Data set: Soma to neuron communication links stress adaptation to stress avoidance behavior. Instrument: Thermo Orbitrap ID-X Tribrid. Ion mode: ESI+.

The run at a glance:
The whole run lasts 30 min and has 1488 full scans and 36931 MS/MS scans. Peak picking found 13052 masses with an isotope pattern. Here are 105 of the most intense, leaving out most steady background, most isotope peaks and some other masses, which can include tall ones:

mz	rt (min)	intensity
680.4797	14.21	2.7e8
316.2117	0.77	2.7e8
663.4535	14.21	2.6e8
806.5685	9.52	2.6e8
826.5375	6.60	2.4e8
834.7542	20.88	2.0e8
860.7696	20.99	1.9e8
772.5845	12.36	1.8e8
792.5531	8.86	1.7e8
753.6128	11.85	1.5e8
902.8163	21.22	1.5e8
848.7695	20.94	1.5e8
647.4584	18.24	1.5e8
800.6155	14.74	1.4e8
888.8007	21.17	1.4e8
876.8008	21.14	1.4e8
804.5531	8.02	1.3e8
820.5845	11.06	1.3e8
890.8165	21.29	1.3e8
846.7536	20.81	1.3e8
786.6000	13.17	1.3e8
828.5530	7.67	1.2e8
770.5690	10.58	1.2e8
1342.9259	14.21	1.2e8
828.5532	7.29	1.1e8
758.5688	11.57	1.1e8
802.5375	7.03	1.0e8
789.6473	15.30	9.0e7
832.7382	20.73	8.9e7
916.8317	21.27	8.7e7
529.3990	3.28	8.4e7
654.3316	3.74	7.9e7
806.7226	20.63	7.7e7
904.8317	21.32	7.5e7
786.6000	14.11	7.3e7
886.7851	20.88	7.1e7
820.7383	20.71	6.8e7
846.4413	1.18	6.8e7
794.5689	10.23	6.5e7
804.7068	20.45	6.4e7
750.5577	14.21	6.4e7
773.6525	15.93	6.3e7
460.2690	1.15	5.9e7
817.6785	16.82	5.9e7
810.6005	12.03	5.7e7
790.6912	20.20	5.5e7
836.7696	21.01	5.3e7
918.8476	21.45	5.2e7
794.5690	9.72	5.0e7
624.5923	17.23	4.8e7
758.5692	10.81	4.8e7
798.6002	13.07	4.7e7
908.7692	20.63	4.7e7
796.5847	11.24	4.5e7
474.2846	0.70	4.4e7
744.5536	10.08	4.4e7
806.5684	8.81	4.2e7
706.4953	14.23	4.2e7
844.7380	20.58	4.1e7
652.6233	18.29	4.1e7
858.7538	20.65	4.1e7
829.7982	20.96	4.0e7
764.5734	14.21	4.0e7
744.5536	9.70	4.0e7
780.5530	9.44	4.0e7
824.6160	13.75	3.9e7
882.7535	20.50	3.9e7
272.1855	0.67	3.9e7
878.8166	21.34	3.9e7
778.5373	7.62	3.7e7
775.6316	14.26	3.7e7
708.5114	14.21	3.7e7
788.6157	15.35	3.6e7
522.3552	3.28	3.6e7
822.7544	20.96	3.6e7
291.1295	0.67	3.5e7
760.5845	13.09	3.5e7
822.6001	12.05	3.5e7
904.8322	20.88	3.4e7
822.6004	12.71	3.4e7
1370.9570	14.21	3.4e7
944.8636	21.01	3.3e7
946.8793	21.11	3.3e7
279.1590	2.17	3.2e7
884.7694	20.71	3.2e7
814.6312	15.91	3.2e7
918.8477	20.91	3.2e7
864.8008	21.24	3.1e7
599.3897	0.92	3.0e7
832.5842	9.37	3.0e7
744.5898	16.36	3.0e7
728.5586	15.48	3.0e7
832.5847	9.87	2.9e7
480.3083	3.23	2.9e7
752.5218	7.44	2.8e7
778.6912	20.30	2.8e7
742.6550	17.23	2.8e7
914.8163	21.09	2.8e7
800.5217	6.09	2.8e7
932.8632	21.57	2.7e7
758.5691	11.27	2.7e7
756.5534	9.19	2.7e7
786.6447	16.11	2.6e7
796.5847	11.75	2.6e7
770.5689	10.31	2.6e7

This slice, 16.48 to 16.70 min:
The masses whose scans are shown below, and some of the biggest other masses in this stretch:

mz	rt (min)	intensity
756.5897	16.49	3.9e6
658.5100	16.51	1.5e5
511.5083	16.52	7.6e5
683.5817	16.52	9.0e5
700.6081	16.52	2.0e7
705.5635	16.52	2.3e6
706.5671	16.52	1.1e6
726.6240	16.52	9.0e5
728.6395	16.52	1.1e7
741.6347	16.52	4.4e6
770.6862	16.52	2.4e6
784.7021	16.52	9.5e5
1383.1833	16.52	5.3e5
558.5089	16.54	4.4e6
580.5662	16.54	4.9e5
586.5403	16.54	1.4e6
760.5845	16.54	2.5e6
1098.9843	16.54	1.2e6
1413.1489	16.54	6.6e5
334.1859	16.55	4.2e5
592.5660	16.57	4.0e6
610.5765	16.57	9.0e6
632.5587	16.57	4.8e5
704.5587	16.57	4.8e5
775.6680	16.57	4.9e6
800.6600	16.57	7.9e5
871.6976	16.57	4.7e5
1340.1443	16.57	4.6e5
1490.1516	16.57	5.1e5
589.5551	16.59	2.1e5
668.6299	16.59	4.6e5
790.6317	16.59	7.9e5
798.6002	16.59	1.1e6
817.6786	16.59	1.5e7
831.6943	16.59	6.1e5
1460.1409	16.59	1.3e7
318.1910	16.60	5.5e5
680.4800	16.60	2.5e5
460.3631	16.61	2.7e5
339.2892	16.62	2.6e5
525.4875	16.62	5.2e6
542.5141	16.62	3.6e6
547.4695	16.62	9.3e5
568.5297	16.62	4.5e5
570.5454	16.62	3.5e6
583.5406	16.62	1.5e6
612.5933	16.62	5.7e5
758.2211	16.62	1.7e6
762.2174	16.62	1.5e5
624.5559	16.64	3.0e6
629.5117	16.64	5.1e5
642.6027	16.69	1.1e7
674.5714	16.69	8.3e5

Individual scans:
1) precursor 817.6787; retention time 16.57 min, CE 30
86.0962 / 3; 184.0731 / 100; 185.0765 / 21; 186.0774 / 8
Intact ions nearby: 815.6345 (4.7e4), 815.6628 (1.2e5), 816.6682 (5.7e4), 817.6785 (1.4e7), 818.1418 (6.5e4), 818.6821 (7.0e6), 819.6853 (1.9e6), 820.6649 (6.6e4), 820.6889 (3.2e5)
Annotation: Tentative composition C46H94N2O7P+. Another ion of the same compound would help confirm this. Confidence 0.82.
Fragment ions:
184.0731 = C5H15NO4P+

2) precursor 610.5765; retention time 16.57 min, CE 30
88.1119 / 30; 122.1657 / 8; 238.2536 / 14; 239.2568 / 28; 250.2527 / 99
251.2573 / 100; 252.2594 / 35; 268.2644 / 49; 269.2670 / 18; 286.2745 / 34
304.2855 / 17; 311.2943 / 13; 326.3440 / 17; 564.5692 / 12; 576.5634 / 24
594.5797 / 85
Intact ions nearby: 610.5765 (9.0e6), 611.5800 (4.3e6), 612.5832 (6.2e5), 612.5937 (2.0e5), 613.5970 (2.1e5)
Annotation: The ion is C38H76NO4+.

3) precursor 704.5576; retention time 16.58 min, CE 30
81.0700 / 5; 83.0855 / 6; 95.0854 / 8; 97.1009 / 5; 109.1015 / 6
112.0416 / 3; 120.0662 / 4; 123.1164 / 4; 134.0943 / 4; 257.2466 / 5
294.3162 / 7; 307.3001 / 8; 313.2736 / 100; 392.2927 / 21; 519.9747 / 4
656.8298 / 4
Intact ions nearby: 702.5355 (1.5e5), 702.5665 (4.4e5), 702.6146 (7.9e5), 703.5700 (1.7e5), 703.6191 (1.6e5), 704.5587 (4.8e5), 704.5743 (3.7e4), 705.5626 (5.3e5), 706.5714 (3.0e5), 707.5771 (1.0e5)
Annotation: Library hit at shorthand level: PE O-34:1 | C39H78NO7P | [M+H]+. Only the total of carbons and double bonds is known. Belongs to ether phosphatidylethanolamine.
Fragment ions:
392.2927 = C20H43NO4P+
313.2736 = C19H37O3+
257.2466 = C16H33O2+
123.1164 = C9H15+
109.1015 = C8H13+
97.1009 = C7H13+
95.0854 = C7H11+

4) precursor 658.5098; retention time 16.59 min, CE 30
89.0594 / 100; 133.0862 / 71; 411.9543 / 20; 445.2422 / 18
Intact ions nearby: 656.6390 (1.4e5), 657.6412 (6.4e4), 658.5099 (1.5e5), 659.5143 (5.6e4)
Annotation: C33H72NO11+; most likely C33H68O11 as [M+NH4]+. No structure assigned. Confidence 0.72.
Fragment ions:
133.0862 = C6H13O3+
89.0594 = C4H9O2+
Chance of each structure for C33H68O11 [M+NH4]+:
C13-Alcohol-10-ethoxylate, CCCCCCCCCCCCCOCCOCCOCCOCCOCCOCCOCCOCCOCCOCCO: 0.22
not listed: 0.78

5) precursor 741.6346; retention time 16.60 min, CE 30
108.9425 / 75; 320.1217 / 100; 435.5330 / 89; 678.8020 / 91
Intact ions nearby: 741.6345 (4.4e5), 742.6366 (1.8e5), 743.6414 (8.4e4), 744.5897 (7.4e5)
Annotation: The ion is C43H85N2O7+. Another ion of the same compound would help confirm this.

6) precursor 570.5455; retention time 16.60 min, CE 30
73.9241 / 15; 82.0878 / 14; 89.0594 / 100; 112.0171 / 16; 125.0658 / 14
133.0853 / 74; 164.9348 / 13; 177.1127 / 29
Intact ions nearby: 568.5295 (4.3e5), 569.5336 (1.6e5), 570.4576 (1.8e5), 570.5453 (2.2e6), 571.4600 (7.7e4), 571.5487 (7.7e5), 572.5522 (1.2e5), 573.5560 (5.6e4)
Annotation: Tentative composition C35H72NO4+. A better scan would help confirm this. Confidence 0.77.

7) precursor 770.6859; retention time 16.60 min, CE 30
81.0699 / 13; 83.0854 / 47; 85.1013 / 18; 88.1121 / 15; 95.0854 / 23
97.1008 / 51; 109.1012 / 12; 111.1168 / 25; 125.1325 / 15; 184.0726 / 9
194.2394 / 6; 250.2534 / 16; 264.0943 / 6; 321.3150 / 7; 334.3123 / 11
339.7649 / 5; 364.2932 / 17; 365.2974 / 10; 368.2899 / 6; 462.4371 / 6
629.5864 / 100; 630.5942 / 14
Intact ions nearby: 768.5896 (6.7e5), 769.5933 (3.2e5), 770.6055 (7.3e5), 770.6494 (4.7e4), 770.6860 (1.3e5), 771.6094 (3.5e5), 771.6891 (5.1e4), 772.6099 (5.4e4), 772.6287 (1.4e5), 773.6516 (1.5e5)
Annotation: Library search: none. No confident formula. Small ions: 125.1325 C9H17+, 111.1168 C8H15+, 109.1012 C8H13+, 97.1008 C7H13+, 95.0854 C7H11+, 88.1121 C5H14N+, 85.1013 C6H13+, 83.0854 C6H11+, 81.0699 C6H9+. The spectrum may be mixed.

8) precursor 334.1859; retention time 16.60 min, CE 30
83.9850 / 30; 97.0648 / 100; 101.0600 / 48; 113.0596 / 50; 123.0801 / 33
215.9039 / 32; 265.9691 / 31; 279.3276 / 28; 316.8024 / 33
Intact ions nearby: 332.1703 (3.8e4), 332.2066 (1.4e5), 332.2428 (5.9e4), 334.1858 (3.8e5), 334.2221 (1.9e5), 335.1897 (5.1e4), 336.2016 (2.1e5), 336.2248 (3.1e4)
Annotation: The ion is C15H28NO7+. A better scan would help confirm this. Confidence 0.92.
Fragment ions:
123.0801 = C8H11O+
113.0596 = C6H9O2+
101.0600 = C5H9O2+
97.0648 = C6H9O+
83.9850 = C3O3+•

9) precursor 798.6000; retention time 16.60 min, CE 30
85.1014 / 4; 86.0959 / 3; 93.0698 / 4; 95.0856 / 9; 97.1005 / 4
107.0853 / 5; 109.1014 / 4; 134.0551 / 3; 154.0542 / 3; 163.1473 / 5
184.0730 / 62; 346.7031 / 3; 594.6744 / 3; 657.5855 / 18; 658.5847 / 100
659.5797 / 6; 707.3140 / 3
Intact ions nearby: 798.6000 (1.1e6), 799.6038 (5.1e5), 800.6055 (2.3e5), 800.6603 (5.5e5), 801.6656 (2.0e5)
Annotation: The ion is C45H85NO8P+.

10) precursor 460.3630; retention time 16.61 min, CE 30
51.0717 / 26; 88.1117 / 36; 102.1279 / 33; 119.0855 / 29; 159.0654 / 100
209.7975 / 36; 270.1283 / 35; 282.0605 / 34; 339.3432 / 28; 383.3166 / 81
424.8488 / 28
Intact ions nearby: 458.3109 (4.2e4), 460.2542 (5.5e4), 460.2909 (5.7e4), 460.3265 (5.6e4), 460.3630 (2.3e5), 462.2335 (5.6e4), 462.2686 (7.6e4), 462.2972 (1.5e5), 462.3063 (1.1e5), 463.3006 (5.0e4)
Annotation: Tentative composition C25H50NO6+.

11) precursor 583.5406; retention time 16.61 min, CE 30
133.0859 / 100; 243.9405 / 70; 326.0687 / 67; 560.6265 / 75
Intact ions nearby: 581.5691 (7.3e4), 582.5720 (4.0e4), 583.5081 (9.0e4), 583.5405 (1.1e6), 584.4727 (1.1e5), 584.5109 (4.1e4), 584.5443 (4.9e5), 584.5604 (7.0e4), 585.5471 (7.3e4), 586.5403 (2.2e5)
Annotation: Tentative composition C35H71N2O4+. Another ion of the same compound would help confirm this. Much of the strong signal is not assigned to this ion.

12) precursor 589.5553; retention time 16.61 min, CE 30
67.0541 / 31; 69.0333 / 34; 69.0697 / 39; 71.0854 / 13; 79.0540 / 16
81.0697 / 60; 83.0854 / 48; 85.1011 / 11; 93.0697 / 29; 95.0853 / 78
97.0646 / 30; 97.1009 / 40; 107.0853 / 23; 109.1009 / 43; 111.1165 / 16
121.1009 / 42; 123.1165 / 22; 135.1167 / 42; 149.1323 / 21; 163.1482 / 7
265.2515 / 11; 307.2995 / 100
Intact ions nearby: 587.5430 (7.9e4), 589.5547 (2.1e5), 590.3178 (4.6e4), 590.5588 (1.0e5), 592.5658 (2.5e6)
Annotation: Tentative composition C39H73O3+. Confidence 0.89.
Fragment ions:
307.2995 = C21H39O+
265.2515 = C18H33O+
163.1482 = C12H19+
149.1323 = C11H17+
135.1167 = C10H15+
123.1165 = C9H15+
121.1009 = C9H13+
111.1165 = C8H15+
109.1009 = C8H13+
107.0853 = C8H11+
97.1009 = C7H13+
97.0646 = C6H9O+
95.0853 = C7H11+
93.0697 = C7H9+
85.1011 = C6H13+
83.0854 = C6H11+
81.0697 = C6H9+
79.0540 = C6H7+
71.0854 = C5H11+
69.0697 = C5H9+
69.0333 = C4H5O+
67.0541 = C5H7+

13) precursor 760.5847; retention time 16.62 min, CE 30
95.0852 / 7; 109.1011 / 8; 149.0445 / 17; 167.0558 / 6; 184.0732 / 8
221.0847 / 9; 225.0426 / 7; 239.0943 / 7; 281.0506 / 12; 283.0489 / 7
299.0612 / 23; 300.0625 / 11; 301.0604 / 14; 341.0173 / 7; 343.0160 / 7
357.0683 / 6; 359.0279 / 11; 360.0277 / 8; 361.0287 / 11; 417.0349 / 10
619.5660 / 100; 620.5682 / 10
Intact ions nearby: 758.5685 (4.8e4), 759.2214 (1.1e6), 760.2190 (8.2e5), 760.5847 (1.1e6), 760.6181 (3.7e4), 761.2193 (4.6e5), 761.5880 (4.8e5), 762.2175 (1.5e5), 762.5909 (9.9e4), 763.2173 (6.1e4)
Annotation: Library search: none. No confident formula. Precursor loses C2H8NO4P to 619.5660. Small ions: 167.0558 C6H7N4O2+, 149.0445 C5H9O5+, 109.1011 C8H13+, 95.0852 C7H11+. The spectrum may be mixed.

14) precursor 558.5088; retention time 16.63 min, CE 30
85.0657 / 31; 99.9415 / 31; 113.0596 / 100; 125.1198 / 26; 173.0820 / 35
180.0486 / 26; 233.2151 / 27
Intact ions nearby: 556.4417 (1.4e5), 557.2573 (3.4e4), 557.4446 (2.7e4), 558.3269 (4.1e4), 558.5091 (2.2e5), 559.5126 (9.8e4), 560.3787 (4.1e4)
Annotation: Tentative composition C33H68NO5+. A better scan would help confirm this.

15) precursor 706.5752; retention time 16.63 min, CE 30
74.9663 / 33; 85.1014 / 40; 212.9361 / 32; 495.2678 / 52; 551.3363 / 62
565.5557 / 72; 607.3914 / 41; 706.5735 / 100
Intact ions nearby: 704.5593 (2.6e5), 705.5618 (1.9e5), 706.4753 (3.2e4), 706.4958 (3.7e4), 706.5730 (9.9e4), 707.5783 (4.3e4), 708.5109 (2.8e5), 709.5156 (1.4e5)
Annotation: The ion is C39H81NO7P+. A better scan would help confirm this. Much of the strong signal is not assigned to this ion.

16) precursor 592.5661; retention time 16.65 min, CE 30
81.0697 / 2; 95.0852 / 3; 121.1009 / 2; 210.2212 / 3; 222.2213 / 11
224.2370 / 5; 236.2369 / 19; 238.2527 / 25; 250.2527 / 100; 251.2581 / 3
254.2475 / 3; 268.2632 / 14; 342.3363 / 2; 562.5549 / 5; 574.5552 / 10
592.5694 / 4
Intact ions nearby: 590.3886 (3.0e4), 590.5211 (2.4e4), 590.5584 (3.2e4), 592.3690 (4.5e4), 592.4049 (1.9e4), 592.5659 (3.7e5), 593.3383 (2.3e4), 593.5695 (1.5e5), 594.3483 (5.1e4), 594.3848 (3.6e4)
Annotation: Comes out with scan 2, and together they fit one molecule, C38H75NO4, as [M+H]+ there and [M+H-H2O]+ here. Going by this scan only: A weak lead: Cer 38:2;O2, C38H73NO3, [M+H]+. Confidence 0.57.
Fragment ions:
592.5694 = C38H74NO3+ (precursor)
574.5552 = C38H72NO2+
562.5549 = C37H72NO2+
268.2632 = C17H34NO+
250.2527 = C17H32N+
238.2527 = C16H32N+
236.2369 = C16H30N+
224.2370 = C15H30N+
222.2213 = C15H28N+

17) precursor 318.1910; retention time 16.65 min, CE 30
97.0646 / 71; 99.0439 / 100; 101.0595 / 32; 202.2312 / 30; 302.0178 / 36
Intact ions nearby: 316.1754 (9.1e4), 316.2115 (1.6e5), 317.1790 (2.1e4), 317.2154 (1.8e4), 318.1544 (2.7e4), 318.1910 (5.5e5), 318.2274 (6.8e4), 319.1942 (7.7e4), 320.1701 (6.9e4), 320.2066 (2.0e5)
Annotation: Tentative composition C15H28NO6+. Confidence 0.85.
Fragment ions:
101.0595 = C5H9O2+
99.0439 = C5H7O2+
97.0646 = C6H9O+

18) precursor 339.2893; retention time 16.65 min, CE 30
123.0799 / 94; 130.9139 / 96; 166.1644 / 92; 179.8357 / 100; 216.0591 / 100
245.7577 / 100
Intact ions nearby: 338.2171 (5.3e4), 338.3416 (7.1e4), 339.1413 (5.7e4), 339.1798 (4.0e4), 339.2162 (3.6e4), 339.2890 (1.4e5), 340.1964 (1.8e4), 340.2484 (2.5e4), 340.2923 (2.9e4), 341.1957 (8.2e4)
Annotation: The ion is C21H39O3+. A better scan would help confirm this. Much of the strong signal is not assigned to this ion.

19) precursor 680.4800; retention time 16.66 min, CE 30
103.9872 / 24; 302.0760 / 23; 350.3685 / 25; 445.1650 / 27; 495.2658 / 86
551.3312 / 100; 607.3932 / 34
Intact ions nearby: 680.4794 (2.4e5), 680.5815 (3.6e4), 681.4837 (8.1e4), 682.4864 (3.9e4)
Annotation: Tentative composition C42H67NO4P+. A better scan would help confirm this.

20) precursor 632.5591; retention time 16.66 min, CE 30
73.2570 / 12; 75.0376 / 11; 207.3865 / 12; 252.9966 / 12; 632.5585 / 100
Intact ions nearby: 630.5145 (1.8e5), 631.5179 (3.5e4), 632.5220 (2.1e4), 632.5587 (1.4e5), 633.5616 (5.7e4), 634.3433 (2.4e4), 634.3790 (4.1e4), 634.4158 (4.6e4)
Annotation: Comes out with scan 2, and the two masses fit one molecule, C38H75NO4, as [M+H]+ there and [M+Na]+ here. That would make the ion C38H75NNaO4+.

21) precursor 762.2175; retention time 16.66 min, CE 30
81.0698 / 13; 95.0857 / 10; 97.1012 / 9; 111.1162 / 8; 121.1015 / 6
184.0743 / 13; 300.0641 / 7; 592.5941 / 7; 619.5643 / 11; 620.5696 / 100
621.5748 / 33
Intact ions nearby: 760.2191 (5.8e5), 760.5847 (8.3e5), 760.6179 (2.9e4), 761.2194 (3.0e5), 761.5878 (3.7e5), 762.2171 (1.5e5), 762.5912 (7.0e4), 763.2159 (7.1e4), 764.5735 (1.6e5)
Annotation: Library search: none. No confident formula. Small ions: 111.1162 C8H15+, 97.1012 C7H13+, 95.0857 C7H11+, 81.0698 C6H9+. The spectrum may be mixed.

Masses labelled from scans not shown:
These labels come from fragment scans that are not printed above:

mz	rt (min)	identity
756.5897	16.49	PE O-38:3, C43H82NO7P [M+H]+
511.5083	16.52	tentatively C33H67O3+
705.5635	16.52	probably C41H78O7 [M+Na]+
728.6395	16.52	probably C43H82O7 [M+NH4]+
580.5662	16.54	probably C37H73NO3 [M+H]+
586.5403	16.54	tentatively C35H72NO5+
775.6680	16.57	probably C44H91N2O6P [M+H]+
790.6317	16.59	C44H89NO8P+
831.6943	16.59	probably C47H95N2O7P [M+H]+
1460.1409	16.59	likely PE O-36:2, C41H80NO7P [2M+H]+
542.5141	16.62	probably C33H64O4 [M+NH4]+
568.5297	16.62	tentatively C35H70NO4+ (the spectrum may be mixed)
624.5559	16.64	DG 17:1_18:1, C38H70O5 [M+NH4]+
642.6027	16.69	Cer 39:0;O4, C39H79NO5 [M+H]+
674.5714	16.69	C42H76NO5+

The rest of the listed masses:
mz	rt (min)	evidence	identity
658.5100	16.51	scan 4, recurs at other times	probably C33H68O11 [M+NH4]+ (perhaps background, or a peak's tail)
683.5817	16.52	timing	probably [M+H]+ of the molecule that gives 705.5635 (C41H78O7)
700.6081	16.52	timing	probably [M+NH4]+ of the molecule that gives 705.5635 (C41H78O7)
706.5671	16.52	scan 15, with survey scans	probably an isotope peak of 705.5635, and not the ion that its scan alone suggests
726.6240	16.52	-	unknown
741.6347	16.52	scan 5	probably C43H85N2O7+
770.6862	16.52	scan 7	unknown
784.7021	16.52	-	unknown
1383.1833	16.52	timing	probably [2M+NH4]+ of the molecule that gives 705.5635 (C41H78O7)
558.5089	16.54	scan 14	tentatively C33H68NO5+
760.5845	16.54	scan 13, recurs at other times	unknown (perhaps background, or a peak's tail)
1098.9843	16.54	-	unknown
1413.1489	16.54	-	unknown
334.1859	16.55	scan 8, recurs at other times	probably C15H28NO7+ (perhaps background, or a peak's tail)
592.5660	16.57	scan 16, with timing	tentatively Cer 38:2;O2, C38H73NO3 [M+H]+, though it may just be [M+H-H2O]+ of the molecule that gives 610.5765 (C38H75NO4)
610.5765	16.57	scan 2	probably C38H76NO4+, which with 632.5587 fits [M+H]+ of C38H75NO4
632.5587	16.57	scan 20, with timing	probably [M+Na]+ of the molecule that gives 610.5765 (C38H75NO4)
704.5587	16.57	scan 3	putatively PE O-34:1, C39H78NO7P [M+H]+
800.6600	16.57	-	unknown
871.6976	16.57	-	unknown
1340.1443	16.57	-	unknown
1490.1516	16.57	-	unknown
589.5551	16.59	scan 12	tentatively C39H73O3+
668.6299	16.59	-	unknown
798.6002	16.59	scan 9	probably C45H85NO8P+
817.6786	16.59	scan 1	tentatively C46H94N2O7P+
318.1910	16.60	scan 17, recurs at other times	tentatively C15H28NO6+ (perhaps background, or a peak's tail)
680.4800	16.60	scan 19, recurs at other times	tentatively C42H67NO4P+ (perhaps background, or a peak's tail)
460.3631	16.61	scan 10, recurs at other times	tentatively C25H50NO6+ (perhaps background, or a peak's tail)
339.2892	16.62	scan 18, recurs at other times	probably C21H39O3+ (the spectrum may be mixed) (perhaps background, or a peak's tail)
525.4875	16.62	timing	probably [M+H]+ of the molecule that gives 542.5141 (C33H64O4)
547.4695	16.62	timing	probably [M+Na]+ of the molecule that gives 542.5141 (C33H64O4)
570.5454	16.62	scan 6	tentatively C35H72NO4+
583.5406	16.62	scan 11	tentatively C35H71N2O4+ (the spectrum may be mixed)
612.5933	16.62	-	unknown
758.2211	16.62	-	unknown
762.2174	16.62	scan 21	unknown
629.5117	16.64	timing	probably [M+Na]+ of the molecule that gives 624.5559 (DG 17:1_18:1)

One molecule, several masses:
- At 16.52 min, 4 masses probably come from one molecule, C41H78O7: 705.5635 [M+Na]+, 683.5817 [M+H]+, 700.6081 [M+NH4]+ and 1383.1833 [2M+NH4]+.
- At 16.57 min, 2 masses probably come from one molecule, C38H75NO4: 610.5765 [M+H]+ and 632.5587 [M+Na]+.
- At 16.62 min, 3 masses probably come from one molecule, C33H64O4: 542.5141 [M+NH4]+, 525.4875 [M+H]+ and 547.4695 [M+Na]+.
- At 16.64 min, 2 masses probably come from one molecule, DG 17:1_18:1 (C38H70O5): 624.5559 [M+NH4]+ and 629.5117 [M+Na]+.